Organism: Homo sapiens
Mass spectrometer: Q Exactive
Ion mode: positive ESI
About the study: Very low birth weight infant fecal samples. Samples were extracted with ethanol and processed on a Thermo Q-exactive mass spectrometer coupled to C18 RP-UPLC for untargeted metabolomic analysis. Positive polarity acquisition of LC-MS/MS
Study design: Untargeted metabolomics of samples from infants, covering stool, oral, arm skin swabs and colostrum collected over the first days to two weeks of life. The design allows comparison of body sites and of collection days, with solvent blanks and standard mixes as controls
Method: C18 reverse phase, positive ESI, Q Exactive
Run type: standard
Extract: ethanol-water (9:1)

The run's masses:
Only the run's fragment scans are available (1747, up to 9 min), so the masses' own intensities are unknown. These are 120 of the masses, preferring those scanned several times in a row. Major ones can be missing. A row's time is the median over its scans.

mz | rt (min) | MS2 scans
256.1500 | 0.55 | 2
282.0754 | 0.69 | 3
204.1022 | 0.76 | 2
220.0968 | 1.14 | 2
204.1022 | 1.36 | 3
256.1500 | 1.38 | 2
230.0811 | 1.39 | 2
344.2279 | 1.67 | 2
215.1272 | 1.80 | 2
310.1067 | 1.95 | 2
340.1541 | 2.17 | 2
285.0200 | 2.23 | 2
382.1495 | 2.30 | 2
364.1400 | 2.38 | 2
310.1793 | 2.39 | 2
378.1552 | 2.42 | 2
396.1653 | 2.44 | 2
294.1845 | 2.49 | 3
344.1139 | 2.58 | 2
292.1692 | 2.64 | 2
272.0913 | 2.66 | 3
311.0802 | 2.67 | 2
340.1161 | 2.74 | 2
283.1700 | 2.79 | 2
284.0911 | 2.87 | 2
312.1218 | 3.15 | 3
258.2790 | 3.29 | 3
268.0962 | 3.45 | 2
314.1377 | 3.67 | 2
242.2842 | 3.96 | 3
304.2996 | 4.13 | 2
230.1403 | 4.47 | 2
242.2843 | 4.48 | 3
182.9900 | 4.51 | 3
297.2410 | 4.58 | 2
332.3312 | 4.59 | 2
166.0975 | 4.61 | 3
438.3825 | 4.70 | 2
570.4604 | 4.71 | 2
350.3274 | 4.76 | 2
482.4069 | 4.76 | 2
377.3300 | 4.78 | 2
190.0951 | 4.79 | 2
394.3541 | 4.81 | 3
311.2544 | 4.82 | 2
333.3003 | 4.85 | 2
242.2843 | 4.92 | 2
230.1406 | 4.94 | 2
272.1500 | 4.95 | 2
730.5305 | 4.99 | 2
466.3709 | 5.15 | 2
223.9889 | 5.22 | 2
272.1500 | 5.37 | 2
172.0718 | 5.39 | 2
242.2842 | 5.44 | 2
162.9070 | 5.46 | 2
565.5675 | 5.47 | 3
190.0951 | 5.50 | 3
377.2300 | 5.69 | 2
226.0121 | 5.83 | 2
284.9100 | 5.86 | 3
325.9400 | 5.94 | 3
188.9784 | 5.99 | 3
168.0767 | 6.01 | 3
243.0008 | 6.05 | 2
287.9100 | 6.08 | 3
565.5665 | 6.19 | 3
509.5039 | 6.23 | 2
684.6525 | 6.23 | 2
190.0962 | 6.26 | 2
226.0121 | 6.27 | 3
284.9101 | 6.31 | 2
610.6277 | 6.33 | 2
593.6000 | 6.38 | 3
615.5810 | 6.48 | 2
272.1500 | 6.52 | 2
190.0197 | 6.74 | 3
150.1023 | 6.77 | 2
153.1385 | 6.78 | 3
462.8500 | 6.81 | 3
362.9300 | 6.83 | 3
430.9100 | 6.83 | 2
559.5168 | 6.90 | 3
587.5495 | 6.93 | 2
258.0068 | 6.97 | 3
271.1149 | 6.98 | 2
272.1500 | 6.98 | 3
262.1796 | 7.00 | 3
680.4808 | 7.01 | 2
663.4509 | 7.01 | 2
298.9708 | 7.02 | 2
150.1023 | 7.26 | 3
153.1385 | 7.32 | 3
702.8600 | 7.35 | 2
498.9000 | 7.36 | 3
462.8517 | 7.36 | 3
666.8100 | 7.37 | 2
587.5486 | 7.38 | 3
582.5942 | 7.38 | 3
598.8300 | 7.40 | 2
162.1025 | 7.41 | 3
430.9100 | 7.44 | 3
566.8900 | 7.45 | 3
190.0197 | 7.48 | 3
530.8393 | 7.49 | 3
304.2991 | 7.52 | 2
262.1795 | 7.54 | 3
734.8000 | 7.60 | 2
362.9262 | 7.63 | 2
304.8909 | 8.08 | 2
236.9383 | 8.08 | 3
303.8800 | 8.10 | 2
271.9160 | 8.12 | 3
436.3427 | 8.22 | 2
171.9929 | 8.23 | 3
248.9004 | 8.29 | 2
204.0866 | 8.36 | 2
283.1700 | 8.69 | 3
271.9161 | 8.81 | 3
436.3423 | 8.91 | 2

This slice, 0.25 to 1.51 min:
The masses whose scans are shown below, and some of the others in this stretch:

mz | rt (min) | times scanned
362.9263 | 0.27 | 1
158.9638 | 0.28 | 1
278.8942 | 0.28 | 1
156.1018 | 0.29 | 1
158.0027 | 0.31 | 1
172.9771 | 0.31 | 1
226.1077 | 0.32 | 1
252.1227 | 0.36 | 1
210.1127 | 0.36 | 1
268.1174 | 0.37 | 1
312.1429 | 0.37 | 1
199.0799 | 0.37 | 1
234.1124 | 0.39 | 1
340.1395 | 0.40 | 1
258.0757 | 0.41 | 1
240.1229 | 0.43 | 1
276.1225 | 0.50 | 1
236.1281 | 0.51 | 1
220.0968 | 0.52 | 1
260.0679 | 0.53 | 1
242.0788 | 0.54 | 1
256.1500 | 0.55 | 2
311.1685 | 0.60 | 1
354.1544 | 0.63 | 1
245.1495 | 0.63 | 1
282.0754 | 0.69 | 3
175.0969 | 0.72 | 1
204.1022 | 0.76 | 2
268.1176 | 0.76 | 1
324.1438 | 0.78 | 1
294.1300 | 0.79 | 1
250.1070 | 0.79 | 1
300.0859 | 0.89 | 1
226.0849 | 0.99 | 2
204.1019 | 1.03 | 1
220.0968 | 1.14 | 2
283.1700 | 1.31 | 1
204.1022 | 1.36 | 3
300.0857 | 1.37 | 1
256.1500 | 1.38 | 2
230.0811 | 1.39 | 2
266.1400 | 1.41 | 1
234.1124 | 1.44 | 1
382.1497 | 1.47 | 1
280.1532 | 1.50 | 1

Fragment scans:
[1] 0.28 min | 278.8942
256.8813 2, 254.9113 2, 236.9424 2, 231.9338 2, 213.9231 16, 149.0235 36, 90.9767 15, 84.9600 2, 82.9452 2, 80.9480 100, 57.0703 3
Reads as inorganic or metal-containing ion.

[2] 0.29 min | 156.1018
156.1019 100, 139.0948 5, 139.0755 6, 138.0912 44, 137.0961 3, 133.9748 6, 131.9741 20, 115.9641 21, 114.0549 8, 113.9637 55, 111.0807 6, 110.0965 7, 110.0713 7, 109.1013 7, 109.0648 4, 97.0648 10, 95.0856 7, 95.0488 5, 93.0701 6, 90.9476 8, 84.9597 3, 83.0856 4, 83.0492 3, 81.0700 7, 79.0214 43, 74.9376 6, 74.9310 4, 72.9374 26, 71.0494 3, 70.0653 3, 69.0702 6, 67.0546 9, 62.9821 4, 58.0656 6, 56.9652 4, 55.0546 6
Ion formula C8H14NO2+; adduct and structure open. Much of the strong signal is not assigned to this ion.

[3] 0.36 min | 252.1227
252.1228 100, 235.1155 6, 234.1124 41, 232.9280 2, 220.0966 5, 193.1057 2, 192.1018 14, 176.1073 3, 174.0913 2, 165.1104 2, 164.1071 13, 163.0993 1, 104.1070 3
C13H18NO4+; most likely C13H17NO4 as [M+H]+. No structure assigned.
Peaks: m/z 104.1070 C5H14NO+ loss of C8H4O3; m/z 164.1071 C10H14NO+ loss of C3H4O3; m/z 174.0913 C11H12NO+ loss of C2H6O3; m/z 176.1073 C11H14NO+ loss of C2H4O3; m/z 192.1018 C11H14NO2+ loss of C2H4O2; m/z 220.0966 C12H14NO3+ loss of CH4O; m/z 234.1124 C13H16NO3+ loss of H2O; m/z 252.1228 C13H18NO4+ precursor
Possible structures for C13H17NO4 [M+H]+ (probability): methyl 2-hydroxy-2-(3-morpholin-4-ylphenyl)acetate, COC(=O)C(O)c1cccc(N2CCOCC2)c1, p=0.05; methyl 2-hydroxy-2-(2-morpholin-4-ylphenyl)acetate, COC(=O)C(O)c1ccccc1N1CCOCC1, p=0.05; something else, p=0.90

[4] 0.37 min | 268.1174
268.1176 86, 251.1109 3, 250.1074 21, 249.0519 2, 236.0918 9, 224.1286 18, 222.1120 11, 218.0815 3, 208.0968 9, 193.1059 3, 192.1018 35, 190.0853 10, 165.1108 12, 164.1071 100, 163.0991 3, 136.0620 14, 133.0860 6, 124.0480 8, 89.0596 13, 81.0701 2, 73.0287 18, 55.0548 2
C13H18NO5+; most likely C13H17NO5 as [M+H]+. No structure assigned.
Peaks: m/z 73.0287 C3H5O2+ loss of C10H13NO3; m/z 89.0596 C4H9O2+ loss of C9H9NO3; m/z 133.0860 C6H13O3+ loss of C7H5NO2; m/z 164.1071 C10H14NO+ loss of C3H4O4; m/z 190.0853 C11H12NO2+ loss of C2H6O3; m/z 192.1018 C11H14NO2+ loss of C2H4O3; m/z 208.0968 C11H14NO3+ loss of C2H4O2; m/z 222.1120 C12H16NO3+ loss of CH2O2; m/z 224.1286 C12H18NO3+ loss of CO2; m/z 236.0918 C12H14NO4+ loss of CH4O; m/z 250.1074 C13H16NO4+ loss of H2O; m/z 268.1176 C13H18NO5+ precursor

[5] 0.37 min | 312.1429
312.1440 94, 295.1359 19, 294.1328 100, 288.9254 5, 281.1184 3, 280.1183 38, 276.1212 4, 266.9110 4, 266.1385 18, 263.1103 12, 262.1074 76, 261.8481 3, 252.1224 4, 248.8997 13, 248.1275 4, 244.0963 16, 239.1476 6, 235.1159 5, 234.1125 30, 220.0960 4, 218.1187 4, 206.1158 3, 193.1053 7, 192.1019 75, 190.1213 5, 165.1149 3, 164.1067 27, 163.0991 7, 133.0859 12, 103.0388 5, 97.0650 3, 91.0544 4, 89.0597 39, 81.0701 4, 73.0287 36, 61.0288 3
Best formula C15H21NO6 as [M+H]+; not identified further.
Peaks: m/z 73.0287 C3H5O2+; m/z 81.0701 C6H9+; m/z 89.0597 C4H9O2+; m/z 103.0388 C4H7O3+; m/z 133.0859 C6H13O3+ loss of C9H9NO3; m/z 164.1067 C10H14NO+ loss of C5H8O5; m/z 192.1019 C11H14NO2+ loss of C4H8O4; m/z 234.1125 C13H16NO3+ loss of C2H6O3; m/z 244.0963 C14H14NO3+; m/z 262.1074 C14H16NO4+; m/z 266.1385 C14H20NO4+ loss of CH2O2; m/z 276.1212 C15H18NO4+ loss of 2 H2O; m/z 280.1183 C14H18NO5+ loss of CH4O; m/z 294.1328 C15H20NO5+ loss of H2O; m/z 312.1440 C15H22NO6+ precursor

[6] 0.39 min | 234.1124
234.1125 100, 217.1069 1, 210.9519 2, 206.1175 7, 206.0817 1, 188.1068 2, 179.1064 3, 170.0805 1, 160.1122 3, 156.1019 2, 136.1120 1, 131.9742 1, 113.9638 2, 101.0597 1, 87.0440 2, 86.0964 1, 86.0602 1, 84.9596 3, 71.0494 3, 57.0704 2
Best ion formula, uncertain: C13H16NO3+.
Peaks: m/z 57.0704 C4H9+ loss of C9H7NO3; m/z 71.0494 C4H7O+ loss of C9H9NO2; m/z 86.0602 C4H8NO+ loss of C9H8O2; m/z 86.0964 C5H12N+ loss of C8H4O3; m/z 87.0440 C4H7O2+ loss of C9H9NO; m/z 101.0597 C5H9O2+ loss of C8H7NO; m/z 136.1120 C9H14N+ loss of C4H2O3; m/z 160.1122 C11H14N+ loss of C2H2O3; m/z 170.0805 C8H12NO3+ loss of C5H4; m/z 179.1064 C11H15O2+ loss of C2HNO; m/z 188.1068 C12H14NO+ loss of CH2O2; m/z 206.0817 C11H12NO3+ loss of C2H4; m/z 206.1175 C12H16NO2+ loss of CO; m/z 234.1125 C13H16NO3+ precursor

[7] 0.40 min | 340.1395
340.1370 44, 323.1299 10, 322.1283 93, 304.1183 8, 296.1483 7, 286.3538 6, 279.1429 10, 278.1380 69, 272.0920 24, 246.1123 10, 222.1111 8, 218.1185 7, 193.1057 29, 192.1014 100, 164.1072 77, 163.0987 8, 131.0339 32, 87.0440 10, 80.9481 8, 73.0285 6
Best ion formula, uncertain: C16H22NO7+.
Peaks: m/z 73.0285 C3H5O2+; m/z 87.0440 C4H7O2+; m/z 131.0339 C5H7O4+; m/z 164.1072 C10H14NO+ loss of C6H8O6; m/z 192.1014 C11H14NO2+ loss of C5H8O5; m/z 218.1185 C13H16NO2+ loss of C3H6O5; m/z 222.1111 C12H16NO3+ loss of C4H6O4; m/z 246.1123 C14H16NO3+ loss of C2H6O4; m/z 272.0920 C15H14NO4+; m/z 278.1380 C15H20NO4+ loss of CH2O3; m/z 296.1483 C15H22NO5+ loss of CO2; m/z 304.1183 C16H18NO5+ loss of 2 H2O; m/z 322.1283 C16H20NO6+ loss of H2O; m/z 340.1370 C16H22NO7+ precursor

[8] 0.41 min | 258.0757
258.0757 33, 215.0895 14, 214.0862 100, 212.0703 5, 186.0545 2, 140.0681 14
Best ion formula, uncertain: C14H12NO4+.
Peaks: m/z 212.0703 C13H10NO2+ loss of CH2O2; m/z 214.0862 C13H12NO2+ loss of CO2; m/z 258.0757 C14H12NO4+ precursor

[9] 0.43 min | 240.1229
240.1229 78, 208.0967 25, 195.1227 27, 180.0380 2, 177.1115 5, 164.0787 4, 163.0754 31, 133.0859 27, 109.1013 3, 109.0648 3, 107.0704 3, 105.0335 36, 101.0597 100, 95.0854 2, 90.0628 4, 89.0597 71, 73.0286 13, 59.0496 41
Ion formula C12H18NO4+; adduct and structure open.
Peaks: m/z 59.0496 C3H7O+ loss of C9H11NO3; m/z 73.0286 C3H5O2+ loss of C9H13NO2; m/z 89.0597 C4H9O2+ loss of C8H9NO2; m/z 101.0597 C5H9O2+ loss of C7H9NO2; m/z 105.0335 C7H5O+ loss of C5H13NO3; m/z 133.0859 C6H13O3+ loss of C6H5NO; m/z 163.0754 C10H11O2+ loss of C2H7NO2; m/z 208.0967 C11H14NO3+ loss of CH4O; m/z 240.1229 C12H18NO4+ precursor

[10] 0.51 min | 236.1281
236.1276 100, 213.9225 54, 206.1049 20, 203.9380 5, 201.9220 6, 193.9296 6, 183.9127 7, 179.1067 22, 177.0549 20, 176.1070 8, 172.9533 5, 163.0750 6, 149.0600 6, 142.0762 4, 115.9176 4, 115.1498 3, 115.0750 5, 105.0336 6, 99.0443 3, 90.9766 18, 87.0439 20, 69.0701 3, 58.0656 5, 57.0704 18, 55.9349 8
Best ion formula, uncertain: C13H18NO3+. Another ion of the same compound would help confirm this.

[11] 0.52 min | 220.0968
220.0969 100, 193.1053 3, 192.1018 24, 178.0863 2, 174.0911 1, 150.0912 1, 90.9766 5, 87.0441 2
Best ion formula, uncertain: C12H14NO3+.
Peaks: m/z 87.0441 C4H7O2+ loss of C8H7NO; m/z 178.0863 C10H12NO2+ loss of C2H2O; m/z 192.1018 C11H14NO2+ loss of CO; m/z 220.0969 C12H14NO3+ precursor

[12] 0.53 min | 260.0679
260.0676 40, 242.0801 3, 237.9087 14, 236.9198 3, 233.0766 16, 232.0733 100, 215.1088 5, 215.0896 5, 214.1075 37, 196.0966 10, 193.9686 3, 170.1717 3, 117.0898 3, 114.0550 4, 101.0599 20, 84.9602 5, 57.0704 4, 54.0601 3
Ion formula C12H15KNO3+; adduct and structure open. Another ion of the same compound would help confirm this.
Peaks: m/z 57.0704 C4H9+; m/z 101.0599 C5H9O2+ loss of C7H6KNO; m/z 196.0966 C10H14NO3+ loss of C2HK; m/z 232.0733 C11H15KNO2+ loss of CO; m/z 260.0676 C12H15KNO3+ precursor

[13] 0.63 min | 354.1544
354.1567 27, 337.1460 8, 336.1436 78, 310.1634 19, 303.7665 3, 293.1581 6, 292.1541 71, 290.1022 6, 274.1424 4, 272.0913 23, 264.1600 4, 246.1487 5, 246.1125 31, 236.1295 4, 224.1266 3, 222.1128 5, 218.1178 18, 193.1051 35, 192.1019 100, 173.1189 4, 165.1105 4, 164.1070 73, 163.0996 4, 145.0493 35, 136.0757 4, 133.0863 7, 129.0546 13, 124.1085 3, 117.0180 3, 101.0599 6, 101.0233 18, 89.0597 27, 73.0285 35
C17H24NO7+; most likely C17H23NO7 as [M+H]+. No structure assigned.
Peaks: m/z 73.0285 C3H5O2+; m/z 89.0597 C4H9O2+; m/z 101.0233 C4H5O3+; m/z 101.0599 C5H9O2+; m/z 129.0546 C6H9O3+; m/z 133.0863 C6H13O3+; m/z 145.0493 C6H9O4+; m/z 164.1070 C10H14NO+ loss of C7H10O6; m/z 192.1019 C11H14NO2+ loss of C6H10O5; m/z 218.1178 C13H16NO2+ loss of C4H8O5; m/z 222.1128 C12H16NO3+ loss of C5H8O4; m/z 236.1295 C13H18NO3+ loss of C4H6O4; m/z 246.1125 C14H16NO3+ loss of C3H8O4; m/z 246.1487 C15H20NO2+ loss of C2H4O5; m/z 264.1600 C15H22NO3+ loss of C2H2O4; m/z 272.0913 C15H14NO4+; m/z 290.1022 C15H16NO5+; m/z 292.1541 C16H22NO4+ loss of CH2O3; m/z 310.1634 C16H24NO5+ loss of CO2; m/z 336.1436 C17H22NO6+ loss of H2O; m/z 354.1567 C17H24NO7+ precursor

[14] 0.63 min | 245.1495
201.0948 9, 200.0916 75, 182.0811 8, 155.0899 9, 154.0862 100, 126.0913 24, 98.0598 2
Ion formula C11H21N2O4+; adduct and structure open.
Peaks: m/z 126.0913 C7H12NO+ loss of C4H9NO3; m/z 154.0862 C8H12NO2+ loss of C3H9NO2; m/z 182.0811 C9H12NO3+; m/z 200.0916 C9H14NO4+ loss of C2H7N

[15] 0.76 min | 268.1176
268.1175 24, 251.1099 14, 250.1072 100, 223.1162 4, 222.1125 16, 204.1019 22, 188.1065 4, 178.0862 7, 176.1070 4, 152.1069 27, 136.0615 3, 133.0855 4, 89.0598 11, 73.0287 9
C13H18NO5+; most likely C13H17NO5 as [M+H]+. No structure assigned.
Peaks: m/z 73.0287 C3H5O2+ loss of C10H13NO3; m/z 89.0598 C4H9O2+ loss of C9H9NO3; m/z 133.0855 C6H13O3+ loss of C7H5NO2; m/z 152.1069 C9H14NO+ loss of C4H4O4; m/z 176.1070 C11H14NO+ loss of C2H4O4; m/z 178.0862 C10H12NO2+ loss of C3H6O3; m/z 188.1065 C12H14NO+ loss of CH4O4; m/z 204.1019 C12H14NO2+ loss of CH2O2 + H2O; m/z 222.1125 C12H16NO3+ loss of CH2O2; m/z 250.1072 C13H16NO4+ loss of H2O; m/z 268.1175 C13H18NO5+ precursor

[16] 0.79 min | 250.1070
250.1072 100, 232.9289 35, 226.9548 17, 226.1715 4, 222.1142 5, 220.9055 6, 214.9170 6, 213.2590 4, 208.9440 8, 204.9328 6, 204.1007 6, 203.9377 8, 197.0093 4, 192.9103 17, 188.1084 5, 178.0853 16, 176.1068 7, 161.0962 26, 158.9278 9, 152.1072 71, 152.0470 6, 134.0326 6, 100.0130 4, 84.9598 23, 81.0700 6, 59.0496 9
Ion formula C13H16NO4+; adduct and structure open. Another ion of the same compound would help confirm this.
Peaks: m/z 59.0496 C3H7O+ loss of C10H9NO3; m/z 81.0700 C6H9+ loss of C7H7NO4; m/z 152.1072 C9H14NO+ loss of C4H2O3; m/z 161.0962 C11H13O+ loss of C2H3NO3; m/z 176.1068 C11H14NO+ loss of C2H2O3; m/z 178.0853 C10H12NO2+ loss of C3H4O2; m/z 204.1007 C12H14NO2+ loss of CH2O2; m/z 250.1072 C13H16NO4+ precursor

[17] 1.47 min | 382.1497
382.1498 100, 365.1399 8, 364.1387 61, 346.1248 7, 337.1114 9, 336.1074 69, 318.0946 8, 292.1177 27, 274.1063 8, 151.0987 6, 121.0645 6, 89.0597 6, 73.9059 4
C18H24NO8+; most likely C18H23NO8 as [M+H]+. No structure assigned.
Peaks: m/z 89.0597 C4H9O2+; m/z 121.0645 C8H9O+; m/z 274.1063 C15H16NO4+ loss of C3H8O4; m/z 292.1177 C15H18NO5+ loss of C3H6O3; m/z 336.1074 C16H18NO7+ loss of C2H6O; m/z 364.1387 C18H22NO7+ loss of H2O; m/z 382.1498 C18H24NO8+ precursor

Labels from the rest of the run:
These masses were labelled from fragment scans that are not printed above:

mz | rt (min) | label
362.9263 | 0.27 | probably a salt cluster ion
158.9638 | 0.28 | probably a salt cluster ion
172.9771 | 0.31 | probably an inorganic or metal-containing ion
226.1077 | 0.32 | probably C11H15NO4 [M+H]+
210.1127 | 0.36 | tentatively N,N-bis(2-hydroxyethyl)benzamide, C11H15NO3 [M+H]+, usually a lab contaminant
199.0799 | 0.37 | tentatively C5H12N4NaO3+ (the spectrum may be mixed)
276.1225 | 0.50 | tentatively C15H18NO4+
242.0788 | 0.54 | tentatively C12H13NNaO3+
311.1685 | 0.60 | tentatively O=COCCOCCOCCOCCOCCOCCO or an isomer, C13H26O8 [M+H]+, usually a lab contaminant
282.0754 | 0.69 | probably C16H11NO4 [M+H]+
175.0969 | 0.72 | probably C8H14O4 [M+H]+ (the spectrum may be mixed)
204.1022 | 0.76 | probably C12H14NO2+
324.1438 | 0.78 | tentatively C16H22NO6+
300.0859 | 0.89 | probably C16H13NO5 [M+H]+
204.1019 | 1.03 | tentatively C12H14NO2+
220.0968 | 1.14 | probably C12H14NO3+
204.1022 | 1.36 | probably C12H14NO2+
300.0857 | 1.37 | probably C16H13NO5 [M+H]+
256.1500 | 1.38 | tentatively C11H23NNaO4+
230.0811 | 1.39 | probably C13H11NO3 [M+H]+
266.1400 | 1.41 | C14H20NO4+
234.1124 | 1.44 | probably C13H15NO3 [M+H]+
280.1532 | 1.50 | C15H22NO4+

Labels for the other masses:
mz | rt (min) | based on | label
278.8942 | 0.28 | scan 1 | probably an inorganic or metal-containing ion
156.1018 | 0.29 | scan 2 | probably C8H14NO2+ (the spectrum may be mixed)
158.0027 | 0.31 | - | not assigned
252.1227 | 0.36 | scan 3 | probably C13H17NO4 [M+H]+
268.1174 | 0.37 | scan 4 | probably C13H17NO5 [M+H]+
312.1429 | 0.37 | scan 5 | probably C15H21NO6 [M+H]+
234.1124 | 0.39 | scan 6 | tentatively C13H16NO3+
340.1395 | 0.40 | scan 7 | tentatively C16H22NO7+
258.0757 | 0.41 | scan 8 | tentatively C14H12NO4+
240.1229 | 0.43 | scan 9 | C12H18NO4+
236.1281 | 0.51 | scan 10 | tentatively C13H18NO3+
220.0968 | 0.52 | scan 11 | tentatively C12H14NO3+
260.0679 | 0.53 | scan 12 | probably C12H15KNO3+
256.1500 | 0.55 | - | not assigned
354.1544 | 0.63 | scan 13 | probably C17H23NO7 [M+H]+
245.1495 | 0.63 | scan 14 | C11H21N2O4+
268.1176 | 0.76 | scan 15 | probably C13H17NO5 [M+H]+
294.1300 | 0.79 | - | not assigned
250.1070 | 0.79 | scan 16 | probably C13H16NO4+
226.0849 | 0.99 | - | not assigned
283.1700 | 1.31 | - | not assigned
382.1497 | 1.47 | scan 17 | probably C18H23NO8 [M+H]+